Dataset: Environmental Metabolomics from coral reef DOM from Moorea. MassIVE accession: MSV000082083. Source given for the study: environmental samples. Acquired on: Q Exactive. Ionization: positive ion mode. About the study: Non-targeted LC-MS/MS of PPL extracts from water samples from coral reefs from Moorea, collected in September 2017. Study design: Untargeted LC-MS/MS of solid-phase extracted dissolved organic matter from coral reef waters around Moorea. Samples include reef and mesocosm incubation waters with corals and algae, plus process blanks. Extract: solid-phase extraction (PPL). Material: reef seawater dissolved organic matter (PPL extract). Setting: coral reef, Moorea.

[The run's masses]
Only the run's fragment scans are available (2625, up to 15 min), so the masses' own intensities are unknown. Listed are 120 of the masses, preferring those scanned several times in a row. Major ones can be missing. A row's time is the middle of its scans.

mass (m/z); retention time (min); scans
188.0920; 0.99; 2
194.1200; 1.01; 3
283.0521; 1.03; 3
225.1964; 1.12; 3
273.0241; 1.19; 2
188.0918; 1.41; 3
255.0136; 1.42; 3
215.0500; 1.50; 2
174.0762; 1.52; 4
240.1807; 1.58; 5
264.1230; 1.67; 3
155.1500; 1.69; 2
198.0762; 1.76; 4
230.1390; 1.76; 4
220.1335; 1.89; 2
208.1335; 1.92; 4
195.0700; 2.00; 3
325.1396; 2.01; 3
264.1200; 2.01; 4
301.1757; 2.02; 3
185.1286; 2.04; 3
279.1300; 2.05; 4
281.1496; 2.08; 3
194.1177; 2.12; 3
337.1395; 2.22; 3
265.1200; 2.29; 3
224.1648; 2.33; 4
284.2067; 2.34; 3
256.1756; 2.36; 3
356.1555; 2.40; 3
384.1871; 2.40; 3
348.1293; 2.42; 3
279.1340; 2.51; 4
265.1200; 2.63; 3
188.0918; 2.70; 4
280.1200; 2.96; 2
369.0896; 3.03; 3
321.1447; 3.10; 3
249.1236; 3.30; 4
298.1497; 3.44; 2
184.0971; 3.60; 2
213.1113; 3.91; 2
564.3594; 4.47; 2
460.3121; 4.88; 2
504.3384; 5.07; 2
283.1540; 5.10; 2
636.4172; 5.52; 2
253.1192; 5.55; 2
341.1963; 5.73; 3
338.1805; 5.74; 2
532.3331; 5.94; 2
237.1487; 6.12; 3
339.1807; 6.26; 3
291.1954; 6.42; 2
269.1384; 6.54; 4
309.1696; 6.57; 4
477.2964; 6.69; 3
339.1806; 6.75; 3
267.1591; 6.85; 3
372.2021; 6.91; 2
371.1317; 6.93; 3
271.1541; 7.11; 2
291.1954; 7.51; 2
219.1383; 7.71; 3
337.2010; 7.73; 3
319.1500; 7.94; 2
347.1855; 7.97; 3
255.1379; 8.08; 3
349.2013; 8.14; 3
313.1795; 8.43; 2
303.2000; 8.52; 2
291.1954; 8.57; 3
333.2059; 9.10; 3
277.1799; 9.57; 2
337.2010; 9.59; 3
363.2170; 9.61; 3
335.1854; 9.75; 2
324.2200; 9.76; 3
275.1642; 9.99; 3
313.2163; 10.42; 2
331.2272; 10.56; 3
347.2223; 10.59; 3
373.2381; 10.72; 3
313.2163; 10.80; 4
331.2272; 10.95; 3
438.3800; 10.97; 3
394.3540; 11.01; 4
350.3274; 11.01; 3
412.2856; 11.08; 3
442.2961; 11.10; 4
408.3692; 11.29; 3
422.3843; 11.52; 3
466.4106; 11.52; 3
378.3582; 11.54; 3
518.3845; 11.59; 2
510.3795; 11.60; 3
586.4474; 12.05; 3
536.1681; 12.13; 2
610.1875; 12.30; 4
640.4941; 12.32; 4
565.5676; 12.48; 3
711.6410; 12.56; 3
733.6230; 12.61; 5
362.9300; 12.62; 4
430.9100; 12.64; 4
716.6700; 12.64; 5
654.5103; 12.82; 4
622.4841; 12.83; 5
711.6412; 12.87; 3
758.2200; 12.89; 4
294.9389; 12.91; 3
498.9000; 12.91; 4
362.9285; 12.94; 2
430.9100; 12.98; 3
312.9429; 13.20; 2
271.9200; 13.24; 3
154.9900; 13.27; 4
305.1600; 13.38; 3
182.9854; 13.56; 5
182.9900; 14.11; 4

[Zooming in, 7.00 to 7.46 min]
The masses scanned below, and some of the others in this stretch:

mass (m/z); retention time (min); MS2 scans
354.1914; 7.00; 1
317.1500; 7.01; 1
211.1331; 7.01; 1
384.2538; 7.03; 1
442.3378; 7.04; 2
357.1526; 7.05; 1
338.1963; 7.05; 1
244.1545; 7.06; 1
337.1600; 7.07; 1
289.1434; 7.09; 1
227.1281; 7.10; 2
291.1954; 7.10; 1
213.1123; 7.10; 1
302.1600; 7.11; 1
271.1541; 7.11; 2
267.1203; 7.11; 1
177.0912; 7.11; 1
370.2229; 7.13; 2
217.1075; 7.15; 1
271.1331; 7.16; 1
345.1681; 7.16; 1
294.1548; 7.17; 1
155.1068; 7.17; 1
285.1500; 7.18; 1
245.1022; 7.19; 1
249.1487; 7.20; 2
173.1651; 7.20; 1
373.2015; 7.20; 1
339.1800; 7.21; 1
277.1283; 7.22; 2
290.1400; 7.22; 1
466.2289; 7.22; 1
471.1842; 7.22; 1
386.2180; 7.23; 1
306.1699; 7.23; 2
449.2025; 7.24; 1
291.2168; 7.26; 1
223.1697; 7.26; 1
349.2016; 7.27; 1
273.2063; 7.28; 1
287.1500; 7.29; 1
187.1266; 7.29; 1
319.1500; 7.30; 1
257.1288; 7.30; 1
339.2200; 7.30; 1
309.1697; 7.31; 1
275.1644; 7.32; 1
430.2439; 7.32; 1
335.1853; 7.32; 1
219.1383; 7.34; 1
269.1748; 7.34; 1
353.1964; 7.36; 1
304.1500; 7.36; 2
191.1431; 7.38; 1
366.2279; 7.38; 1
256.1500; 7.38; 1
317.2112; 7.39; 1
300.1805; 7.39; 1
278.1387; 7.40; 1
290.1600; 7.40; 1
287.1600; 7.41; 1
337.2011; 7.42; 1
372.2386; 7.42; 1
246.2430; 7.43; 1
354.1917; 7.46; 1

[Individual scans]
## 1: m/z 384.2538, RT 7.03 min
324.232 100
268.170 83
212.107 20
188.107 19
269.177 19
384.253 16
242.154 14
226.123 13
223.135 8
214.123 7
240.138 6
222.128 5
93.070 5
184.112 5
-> The ion is C24H34NO3+. (p = 0.99).
Peak assignments: 384.253 precursor; 324.232 C22H30NO+ (C2H4O2 lost); 269.177 C18H23NO+•; 268.170 C18H22NO+ (C6H12O2 lost); 242.154 C16H20NO+ (C8H14O2 lost); 240.138 C16H18NO+ (C8H16O2 lost); 226.123 C15H16NO+ (C9H18O2 lost); 222.128 C16H16N+ (C8H18O3 lost); 214.123 C14H16NO+ (C10H18O2 lost); 212.107 C14H14NO+ (C10H20O2 lost); 188.107 C12H14NO+ (C12H20O2 lost); 184.112 C13H14N+; 93.070 C7H9+

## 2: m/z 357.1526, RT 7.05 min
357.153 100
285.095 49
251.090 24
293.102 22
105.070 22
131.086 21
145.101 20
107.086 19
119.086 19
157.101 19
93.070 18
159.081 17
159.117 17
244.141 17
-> C15H26NaO8+; most likely C15H26O8 as [M+Na]+. No structure assigned. Another ion of the same compound would help confirm this. (p = 0.91).
Peak assignments: 357.153 precursor; 285.095 C11H18NaO7+ (C4H8O lost); 159.117 C12H15+; 159.081 C11H11O+; 157.101 C12H13+; 119.086 C9H11+; 107.086 C8H11+; 105.070 C8H9+; 93.070 C7H9+

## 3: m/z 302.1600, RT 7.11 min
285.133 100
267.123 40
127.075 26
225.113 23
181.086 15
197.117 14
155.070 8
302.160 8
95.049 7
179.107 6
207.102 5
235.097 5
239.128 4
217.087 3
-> C14H24NO6+; most likely C14H20O6 as [M+NH4]+. No structure assigned. (p = 1.00).
Peak assignments: 302.160 precursor; 285.133 C14H21O6+ (NH3 lost); 267.123 C14H19O5+ (H2O + NH3 lost); 235.097 C13H15O4+; 225.113 C12H17O4+ (C2H7NO2 lost); 207.102 C12H15O3+; 197.117 C11H17O3+ (C3H7NO3 lost); 181.086 C10H13O3+ (C4H11NO3 lost); 179.107 C11H15O2+ (C3H9NO4 lost); 155.070 C8H11O3+ (C6H13NO3 lost); 127.075 C7H11O2+ (C7H13NO4 lost); 95.049 C6H7O+

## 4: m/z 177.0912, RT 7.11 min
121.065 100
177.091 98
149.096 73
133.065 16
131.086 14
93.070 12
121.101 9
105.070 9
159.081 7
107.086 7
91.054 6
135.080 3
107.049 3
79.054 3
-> The ion is C11H13O2+. (p = 1.00).
Peak assignments: 177.091 precursor; 159.081 C11H11O+ (H2O lost); 149.096 C10H13O+ (CO lost); 133.065 C9H9O+ (C2H4O lost); 121.101 C9H13+ (C2O2 lost); 121.065 C8H9O+ (C3H4O lost); 107.086 C8H11+ (C3H2O2 lost); 105.070 C8H9+ (C3H4O2 lost); 93.070 C7H9+ (C4H4O2 lost); 91.054 C7H7+ (C4H6O2 lost)

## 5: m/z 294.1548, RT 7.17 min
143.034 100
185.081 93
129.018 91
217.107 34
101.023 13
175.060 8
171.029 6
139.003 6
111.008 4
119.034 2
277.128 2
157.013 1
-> [M+NH4]+ of C12H20O7; best candidate, uncertain: CCCCOC(=O)CC(O)(CC(=O)OC)C(=O)OC. (p = 0.64). Likely class: Carboxylic acids and derivatives.
Peak assignments: 217.107 C10H17O5+ (C2H7NO2 lost); 185.081 C9H13O4+; 175.060 C7H11O5+ (C5H13NO2 lost); 143.034 C6H7O4+; 129.018 C5H5O4+; 101.023 C4H5O3+ (C8H19NO4 lost)
Candidates for C12H20O7 [M+NH4]+, with the chance of each: CCCCOC(=O)CC(O)(CC(=O)OC)C(=O)OC, p=0.64; not listed, p=0.36

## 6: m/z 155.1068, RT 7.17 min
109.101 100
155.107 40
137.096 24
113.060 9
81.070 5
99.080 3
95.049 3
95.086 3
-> C9H15O2+; most likely C9H14O2 as [M+H]+. No structure assigned. (p = 0.97).
Peak assignments: 155.107 precursor; 137.096 C9H13O+ (H2O lost); 113.060 C6H9O2+ (C3H6 lost); 109.101 C8H13+ (CH2O2 lost); 81.070 C6H9+ (C3H6O2 lost)
Candidates for C9H14O2 [M+H]+, with the chance of each: 2-nonen-4-olide, CCCCCC1C=CC(=O)O1, p=0.43; 2-butan-2-yl-2,3-dihydropyran-6-one, CCC(C)C1CC=CC(=O)O1, p=0.05; 2-butyl-3-methyl-2H-furan-5-one, CCCCC1OC(=O)C=C1C, p=0.03; not listed, p=0.49

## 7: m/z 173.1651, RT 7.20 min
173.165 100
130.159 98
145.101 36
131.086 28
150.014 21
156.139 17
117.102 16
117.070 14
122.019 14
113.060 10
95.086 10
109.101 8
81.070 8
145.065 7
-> C9H21N2O+; most likely C9H20N2O as [M+H]+. No structure assigned. (p = 0.98).
Peak assignments: 173.165 precursor; 156.139 C9H18NO+ (NH3 lost); 130.159 C8H20N+ (HNCO lost); 117.102 C5H13N2O+ (C4H8 lost); 109.101 C8H13+; 95.086 C7H11+; 81.070 C6H9+
Candidates for C9H20N2O [M+H]+, with the chance of each: 1,1-dibutylurea, CCCCN(CCCC)C(N)=O, p=0.37; not listed, p=0.63

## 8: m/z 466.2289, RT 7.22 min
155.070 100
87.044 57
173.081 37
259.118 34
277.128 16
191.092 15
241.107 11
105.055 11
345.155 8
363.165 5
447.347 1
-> [M+NH4]+ of C20H32O11, probably CC(O)CC(=O)OC(C)CC(=O)OC(C)CC(=O)OC(C)CC(=O)OC(C)CC(=O)O. (p = 0.74).
Peak assignments: 363.165 C16H27O9+ (C4H9NO2 lost); 345.155 C16H25O8+ (C4H11NO3 lost); 277.128 C12H21O7+ (C8H15NO4 lost); 259.118 C12H19O6+; 241.107 C12H17O5+; 191.092 C8H15O5+; 173.081 C8H13O4+; 155.070 C8H11O3+; 105.055 C4H9O3+; 87.044 C4H7O2+
Candidates for C20H32O11 [M+NH4]+, with the chance of each: CC(O)CC(=O)OC(C)CC(=O)OC(C)CC(=O)OC(C)CC(=O)OC(C)CC(=O)O, p=0.74; not listed, p=0.26

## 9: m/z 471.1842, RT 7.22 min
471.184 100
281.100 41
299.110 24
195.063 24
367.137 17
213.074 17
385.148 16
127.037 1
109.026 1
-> Appears at about the same time as scan 8, and the two masses fit one molecule, C20H32O11, as [M+NH4]+ there and [M+Na]+ here. [M+Na]+ of C20H32O11, probably CC(O)CC(=O)OC(C)CC(=O)OC(C)CC(=O)OC(C)CC(=O)OC(C)CC(=O)O. (p = 0.78).
Peak assignments: 471.184 precursor; 385.148 C16H26NaO9+ (C4H6O2 lost); 367.137 C16H24NaO8+ (C4H8O3 lost); 299.110 C12H20NaO7+ (C8H12O4 lost); 281.100 C12H18NaO6+ (C8H14O5 lost); 213.074 C8H14NaO5+; 195.063 C8H12NaO4+
Candidates for C20H32O11 [M+Na]+, with the chance of each: CC(O)CC(=O)OC(C)CC(=O)OC(C)CC(=O)OC(C)CC(=O)OC(C)CC(=O)O, p=0.78; not listed, p=0.22

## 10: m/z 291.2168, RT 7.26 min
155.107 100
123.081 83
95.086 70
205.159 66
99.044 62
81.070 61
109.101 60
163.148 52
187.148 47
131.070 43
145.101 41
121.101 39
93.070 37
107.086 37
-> Best ion formula, uncertain: C15H31O5+. (p = 0.85).
Peak assignments: 205.159 C14H21O+; 187.148 C14H19+; 163.148 C12H19+; 155.107 C9H15O2+; 131.070 C6H11O3+ (C9H20O2 lost); 123.081 C8H11O+; 121.101 C9H13+; 109.101 C8H13+; 107.086 C8H11+; 99.044 C5H7O2+; 95.086 C7H11+; 93.070 C7H9+; 81.070 C6H9+

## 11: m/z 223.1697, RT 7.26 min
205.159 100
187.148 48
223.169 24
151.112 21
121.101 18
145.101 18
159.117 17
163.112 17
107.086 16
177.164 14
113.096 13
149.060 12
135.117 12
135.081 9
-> The ion is C14H23O2+. (p = 1.00).
Peak assignments: 223.169 precursor; 205.159 C14H21O+ (H2O lost); 187.148 C14H19+ (2 H2O lost); 177.164 C13H21+ (CH2O2 lost); 163.112 C11H15O+ (C3H8O lost); 159.117 C12H15+; 151.112 C10H15O+ (C4H8O lost); 135.117 C10H15+ (C4H8O2 lost); 135.081 C9H11O+ (C5H12O lost); 121.101 C9H13+ (C5H10O2 lost); 113.096 C7H13O+ (C7H10O lost); 107.086 C8H11+ (C6H12O2 lost)

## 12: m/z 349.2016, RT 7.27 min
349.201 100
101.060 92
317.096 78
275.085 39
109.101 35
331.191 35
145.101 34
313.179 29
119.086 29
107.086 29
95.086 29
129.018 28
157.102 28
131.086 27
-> C20H29O5+; most likely C20H28O5 as [M+H]+. No structure assigned. (p = 0.83).
Peak assignments: 349.201 precursor; 331.191 C20H27O4+ (H2O lost); 157.102 C12H13+ (C8H16O5 lost); 129.018 C5H5O4+; 119.086 C9H11+; 109.101 C8H13+; 107.086 C8H11+; 101.060 C5H9O2+; 95.086 C7H11+
Candidates for C20H28O5 [M+H]+, with the chance of each: CC(C)C12C=C3C(O)CC4C5(C)CCC(OC5=O)C4(C)C3(CC1)OO2, p=0.06; Plicatilisin A, CC(C)C1C(O)C(O)C2=C3OC(=O)C4=C3C(C)(CCC4O)CCC21C, p=0.04; not listed, p=0.90

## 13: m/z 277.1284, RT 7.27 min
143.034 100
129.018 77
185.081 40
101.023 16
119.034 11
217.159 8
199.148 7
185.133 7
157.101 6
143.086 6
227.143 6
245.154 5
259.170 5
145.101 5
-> Comes out with scan 5, and together they fit one molecule, C12H20O7, as [M+NH4]+ there and [M+H]+ here. So this ion is probably C12H21O7+.
Peak assignments: 185.081 C9H13O4+ (C3H8O3 lost); 143.086 C11H11+; 143.034 C6H7O4+ (C6H14O3 lost); 129.018 C5H5O4+ (C7H16O3 lost); 119.034 C4H7O4+ (C8H14O3 lost); 101.023 C4H5O3+ (C8H16O4 lost)
Candidates for C12H20O7 [M+H]+, with the chance of each: CCCCOC(=O)CC(O)(CC(=O)OC)C(=O)OC, p=0.50; not listed, p=0.50

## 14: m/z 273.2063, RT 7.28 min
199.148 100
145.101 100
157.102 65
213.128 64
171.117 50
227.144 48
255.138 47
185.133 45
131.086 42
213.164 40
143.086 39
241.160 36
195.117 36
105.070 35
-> Best ion formula, uncertain: C15H29O4+.

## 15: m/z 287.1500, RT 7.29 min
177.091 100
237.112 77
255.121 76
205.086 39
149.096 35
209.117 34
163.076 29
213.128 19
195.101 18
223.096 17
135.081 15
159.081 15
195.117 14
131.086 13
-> Best ion formula, uncertain: C14H23O6+. Another ion of the same compound would help confirm this. (p = 0.77).
Peak assignments: 237.112 C13H17O4+; 223.096 C12H15O4+; 209.117 C12H17O3+ (C2H6O3 lost); 205.086 C12H13O3+; 195.101 C11H15O3+ (C3H8O3 lost); 177.091 C11H13O2+; 159.081 C11H11O+; 149.096 C10H13O+ (C4H10O5 lost); 135.081 C9H11O+ (C5H12O5 lost)

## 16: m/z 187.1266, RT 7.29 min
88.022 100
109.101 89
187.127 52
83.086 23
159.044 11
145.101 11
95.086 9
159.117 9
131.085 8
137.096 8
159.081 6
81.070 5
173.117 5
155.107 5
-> C9H19N2S+; most likely C9H18N2S as [M+H]+. No structure assigned. (p = 0.77).
Peak assignments: 187.127 precursor; 109.101 C8H13+ (CH6N2S lost); 95.086 C7H11+ (C2H8N2S lost); 88.022 C3H6NS+ (C6H13N lost); 83.086 C6H11+ (C3H8N2S lost); 81.070 C6H9+ (C3H10N2S lost)
Candidates for C9H18N2S [M+H]+, with the chance of each: 3-cyclohexyl-1,1-dimethylthiourea, CN(C)C(=S)NC1CCCCC1, p=0.38; not listed, p=0.62

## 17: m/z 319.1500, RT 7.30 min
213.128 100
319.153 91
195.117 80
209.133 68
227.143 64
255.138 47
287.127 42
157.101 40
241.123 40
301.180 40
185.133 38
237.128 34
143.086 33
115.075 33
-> Likely calcium adduct ion: CaC13H29NO3S+. (p = 0.56)

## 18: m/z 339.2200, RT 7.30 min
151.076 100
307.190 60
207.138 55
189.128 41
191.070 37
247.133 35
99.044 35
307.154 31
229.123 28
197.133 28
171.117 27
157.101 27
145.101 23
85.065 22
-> By mass alone: 99.044 C5H7O2+, 85.065 C5H9O+.

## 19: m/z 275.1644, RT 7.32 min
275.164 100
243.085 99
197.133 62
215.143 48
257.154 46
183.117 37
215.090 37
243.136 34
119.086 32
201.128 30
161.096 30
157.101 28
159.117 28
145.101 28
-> The ion is C17H23O3+. (p = 0.99).
Peak assignments: 275.164 precursor; 257.154 C17H21O2+ (H2O lost); 215.143 C15H19O+ (C2H4O2 lost); 201.128 C14H17O+ (C3H6O2 lost); 197.133 C15H17+ (C2H6O3 lost); 183.117 C14H15+ (C3H8O3 lost); 161.096 C11H13O+ (C6H10O2 lost); 159.117 C12H15+ (C5H8O3 lost); 157.101 C12H13+ (C5H10O3 lost); 119.086 C9H11+ (C8H12O3 lost)

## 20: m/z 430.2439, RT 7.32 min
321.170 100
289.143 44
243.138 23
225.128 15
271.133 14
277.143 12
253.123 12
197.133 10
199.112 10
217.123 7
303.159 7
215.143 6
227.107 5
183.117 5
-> C21H36NO8+; most likely C21H32O8 as [M+NH4]+. No structure assigned. (p = 0.99).
Peak assignments: 321.170 C18H25O5+; 303.159 C18H23O4+; 227.107 C15H15O2+; 225.128 C16H17O+; 217.123 C14H17O2+; 215.143 C15H19O+; 199.112 C14H15O+; 197.133 C15H17+; 183.117 C14H15+

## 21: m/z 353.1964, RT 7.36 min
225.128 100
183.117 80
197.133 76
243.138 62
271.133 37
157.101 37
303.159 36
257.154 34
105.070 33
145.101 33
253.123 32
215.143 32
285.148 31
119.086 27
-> The ion is C19H29O6+. (p = 1.00).
Peak assignments: 303.159 C18H23O4+; 285.148 C18H21O3+; 271.133 C17H19O3+; 257.154 C17H21O2+; 253.123 C17H17O2+; 243.138 C16H19O2+; 225.128 C16H17O+; 215.143 C15H19O+ (C4H10O5 lost); 183.117 C14H15+; 157.101 C12H13+ (C7H16O6 lost); 119.086 C9H11+; 105.070 C8H9+

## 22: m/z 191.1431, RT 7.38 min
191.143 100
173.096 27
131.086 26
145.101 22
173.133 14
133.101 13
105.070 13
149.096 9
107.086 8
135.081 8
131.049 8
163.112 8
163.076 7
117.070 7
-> The ion is C13H19O+. (p = 1.00).
Peak assignments: 191.143 precursor; 173.133 C13H17+ (H2O lost); 163.112 C11H15O+ (C2H4 lost); 149.096 C10H13O+ (C3H6 lost); 135.081 C9H11O+ (C4H8 lost); 133.101 C10H13+ (C3H6O lost); 117.070 C9H9+ (C4H10O lost); 107.086 C8H11+ (C5H8O lost); 105.070 C8H9+ (C5H10O lost)

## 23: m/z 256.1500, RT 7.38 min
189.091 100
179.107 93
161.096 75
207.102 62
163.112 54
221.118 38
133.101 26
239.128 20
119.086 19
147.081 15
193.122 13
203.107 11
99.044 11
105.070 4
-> No annotation.

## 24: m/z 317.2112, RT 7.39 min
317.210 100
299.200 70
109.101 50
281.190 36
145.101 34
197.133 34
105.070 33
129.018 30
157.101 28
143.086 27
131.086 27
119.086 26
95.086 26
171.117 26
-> The ion is C20H29O3+. (p = 1.00).
Peak assignments: 317.210 precursor; 299.200 C20H27O2+ (H2O lost); 281.190 C20H25O+ (2 H2O lost); 197.133 C15H17+ (C5H12O3 lost); 171.117 C13H15+ (C7H14O3 lost); 157.101 C12H13+ (C8H16O3 lost); 143.086 C11H11+ (C9H18O3 lost); 119.086 C9H11+ (C11H18O3 lost); 109.101 C8H13+; 105.070 C8H9+; 95.086 C7H11+

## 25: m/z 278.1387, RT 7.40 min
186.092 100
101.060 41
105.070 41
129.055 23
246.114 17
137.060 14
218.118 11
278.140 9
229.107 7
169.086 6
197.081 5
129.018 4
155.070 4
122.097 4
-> The ion is C15H20NO4+. (p = 0.99).
Peak assignments: 278.140 precursor; 218.118 C13H16NO2+ (C2H4O2 lost); 197.081 C10H13O4+ (C5H7N lost); 186.092 C12H12NO+ (C3H8O3 lost); 169.086 C9H13O3+ (C6H7NO lost); 137.060 C8H9O2+ (C7H11NO2 lost); 129.055 C6H9O3+ (C9H11NO lost); 129.018 C5H5O4+ (C10H15N lost); 105.070 C8H9+ (C7H11NO4 lost); 101.060 C5H9O2+ (C10H11NO2 lost)

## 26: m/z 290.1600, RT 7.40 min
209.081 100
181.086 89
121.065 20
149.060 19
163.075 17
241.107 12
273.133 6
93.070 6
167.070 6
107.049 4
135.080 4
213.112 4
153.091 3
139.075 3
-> C13H24NO6+; most likely C13H20O6 as [M+NH4]+. No structure assigned. (p = 0.99).
Peak assignments: 273.133 C13H21O6+ (NH3 lost); 241.107 C12H17O5+; 209.081 C11H13O4+; 181.086 C10H13O3+; 163.075 C10H11O2+; 149.060 C9H9O2+; 121.065 C8H9O+; 93.070 C7H9+ (C6H15NO6 lost)
Candidates for C13H20O6 [M+NH4]+, with the chance of each: trimethyl hept-4-ene-1,1,7-tricarboxylate, COC(=O)CCC=CCCC(C(=O)OC)C(=O)OC, p=0.11; C=C(C(=O)OC)C(CCCCC(=O)OC)C(=O)OC (in silico), p=0.03; not listed, p=0.86

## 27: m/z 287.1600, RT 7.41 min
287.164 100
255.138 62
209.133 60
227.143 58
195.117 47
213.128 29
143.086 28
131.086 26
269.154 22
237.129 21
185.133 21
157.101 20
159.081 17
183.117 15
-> No confident match or formula.

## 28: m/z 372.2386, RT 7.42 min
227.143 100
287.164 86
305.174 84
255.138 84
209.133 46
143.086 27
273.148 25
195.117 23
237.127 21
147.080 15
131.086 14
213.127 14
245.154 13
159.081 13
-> C19H34NO6+; most likely C19H30O6 as [M+NH4]+. No structure assigned. (p = 0.97).
Peak assignments: 305.174 C18H25O4+; 287.164 C18H23O3+; 273.148 C17H21O3+; 255.138 C17H19O2+; 245.154 C16H21O2+; 227.143 C16H19O+; 209.133 C16H17+; 195.117 C15H15+; 159.081 C11H11O+; 147.080 C10H11O+; 143.086 C11H11+

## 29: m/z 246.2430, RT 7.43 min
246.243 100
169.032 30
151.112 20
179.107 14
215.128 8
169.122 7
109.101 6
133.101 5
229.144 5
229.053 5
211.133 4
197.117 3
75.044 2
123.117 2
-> Best ion formula, uncertain: C14H32NO2+. This scan alone may not settle the call.

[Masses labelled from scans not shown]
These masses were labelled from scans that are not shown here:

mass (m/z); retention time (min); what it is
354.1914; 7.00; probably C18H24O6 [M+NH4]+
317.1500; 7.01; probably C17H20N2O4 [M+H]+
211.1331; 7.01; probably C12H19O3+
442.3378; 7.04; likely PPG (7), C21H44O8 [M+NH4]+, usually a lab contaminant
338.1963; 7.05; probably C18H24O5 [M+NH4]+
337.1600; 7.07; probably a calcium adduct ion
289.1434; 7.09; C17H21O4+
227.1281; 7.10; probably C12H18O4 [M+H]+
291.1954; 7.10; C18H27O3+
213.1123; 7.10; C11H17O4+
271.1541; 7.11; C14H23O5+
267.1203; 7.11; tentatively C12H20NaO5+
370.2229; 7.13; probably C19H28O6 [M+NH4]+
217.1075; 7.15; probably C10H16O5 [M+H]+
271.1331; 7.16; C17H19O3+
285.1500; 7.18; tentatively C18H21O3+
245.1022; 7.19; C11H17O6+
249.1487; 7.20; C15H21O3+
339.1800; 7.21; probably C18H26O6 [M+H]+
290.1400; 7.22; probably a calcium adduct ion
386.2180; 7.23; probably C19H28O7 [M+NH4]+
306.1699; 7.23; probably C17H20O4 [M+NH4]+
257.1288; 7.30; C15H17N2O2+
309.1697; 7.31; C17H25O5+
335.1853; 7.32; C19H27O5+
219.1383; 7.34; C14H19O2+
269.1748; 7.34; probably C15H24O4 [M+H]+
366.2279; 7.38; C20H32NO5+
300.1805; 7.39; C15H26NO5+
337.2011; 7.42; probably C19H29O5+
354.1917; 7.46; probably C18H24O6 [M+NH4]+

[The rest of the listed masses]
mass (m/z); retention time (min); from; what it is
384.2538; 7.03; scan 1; C24H34NO3+
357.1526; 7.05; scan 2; probably C15H26O8 [M+Na]+
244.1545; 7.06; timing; probably [M+NH4]+ of the molecule that gives 227.1281 (C12H18O4)
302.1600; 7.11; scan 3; probably C14H20O6 [M+NH4]+
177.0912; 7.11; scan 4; C11H13O2+
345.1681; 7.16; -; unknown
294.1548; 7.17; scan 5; tentatively CCCCOC(=O)CC(O)(CC(=O)OC)C(=O)OC, C12H20O7 [M+NH4]+, usually a lab contaminant
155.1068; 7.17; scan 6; probably C9H14O2 [M+H]+
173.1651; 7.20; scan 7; probably C9H20N2O [M+H]+
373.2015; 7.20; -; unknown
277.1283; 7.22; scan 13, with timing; probably [M+H]+ of the molecule that gives 294.1548 (tentatively CCCCOC(=O)CC(O)(CC(=O)OC)C(=O)OC), usually a lab contaminant
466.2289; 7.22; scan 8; likely CC(O)CC(=O)OC(C)CC(=O)OC(C)CC(=O)OC(C)CC(=O)OC(C)CC(=O)O, C20H32O11 [M+NH4]+
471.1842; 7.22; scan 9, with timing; probably [M+Na]+ of the molecule that gives 466.2289 (C20H32O11)
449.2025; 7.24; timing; probably [M+H]+ of the molecule that gives 466.2289 (C20H32O11)
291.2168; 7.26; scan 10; tentatively C15H31O5+
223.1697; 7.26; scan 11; C14H23O2+
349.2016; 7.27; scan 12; probably C20H28O5 [M+H]+
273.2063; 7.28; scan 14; tentatively C15H29O4+
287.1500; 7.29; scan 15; tentatively C14H23O6+
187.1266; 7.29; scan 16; probably C9H18N2S [M+H]+
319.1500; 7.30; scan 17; probably a calcium adduct ion
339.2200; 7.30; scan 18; unknown
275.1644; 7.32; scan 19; C17H23O3+
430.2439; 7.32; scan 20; probably C21H32O8 [M+NH4]+
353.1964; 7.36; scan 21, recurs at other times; C19H29O6+ (perhaps background, or a peak's tail)
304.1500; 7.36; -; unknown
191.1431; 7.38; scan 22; C13H19O+
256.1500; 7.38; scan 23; unknown
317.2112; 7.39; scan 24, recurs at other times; C20H29O3+ (perhaps background, or a peak's tail)
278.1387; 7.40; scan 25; C15H20NO4+
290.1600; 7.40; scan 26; probably C13H20O6 [M+NH4]+
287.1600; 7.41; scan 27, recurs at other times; unknown (perhaps background, or a peak's tail)
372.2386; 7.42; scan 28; probably C19H30O6 [M+NH4]+
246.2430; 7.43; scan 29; tentatively C14H32NO2+

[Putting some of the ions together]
- At 7.10 min, 2 masses probably come from one molecule, C12H18O4: 227.1281 [M+H]+ and 244.1545 [M+NH4]+.
- At 7.17 min, 2 masses probably come from one molecule, tentatively CCCCOC(=O)CC(O)(CC(=O)OC)C(=O)OC (C12H20O7), usually a lab contaminant: 294.1548 [M+NH4]+ and 277.1283 [M+H]+.
- At 7.22 min, 3 masses probably come from one molecule, likely CC(O)CC(=O)OC(C)CC(=O)OC(C)CC(=O)OC(C)CC(=O)OC(C)CC(=O)O (C20H32O11): 466.2289 [M+NH4]+, 449.2025 [M+H]+ and 471.1842 [M+Na]+.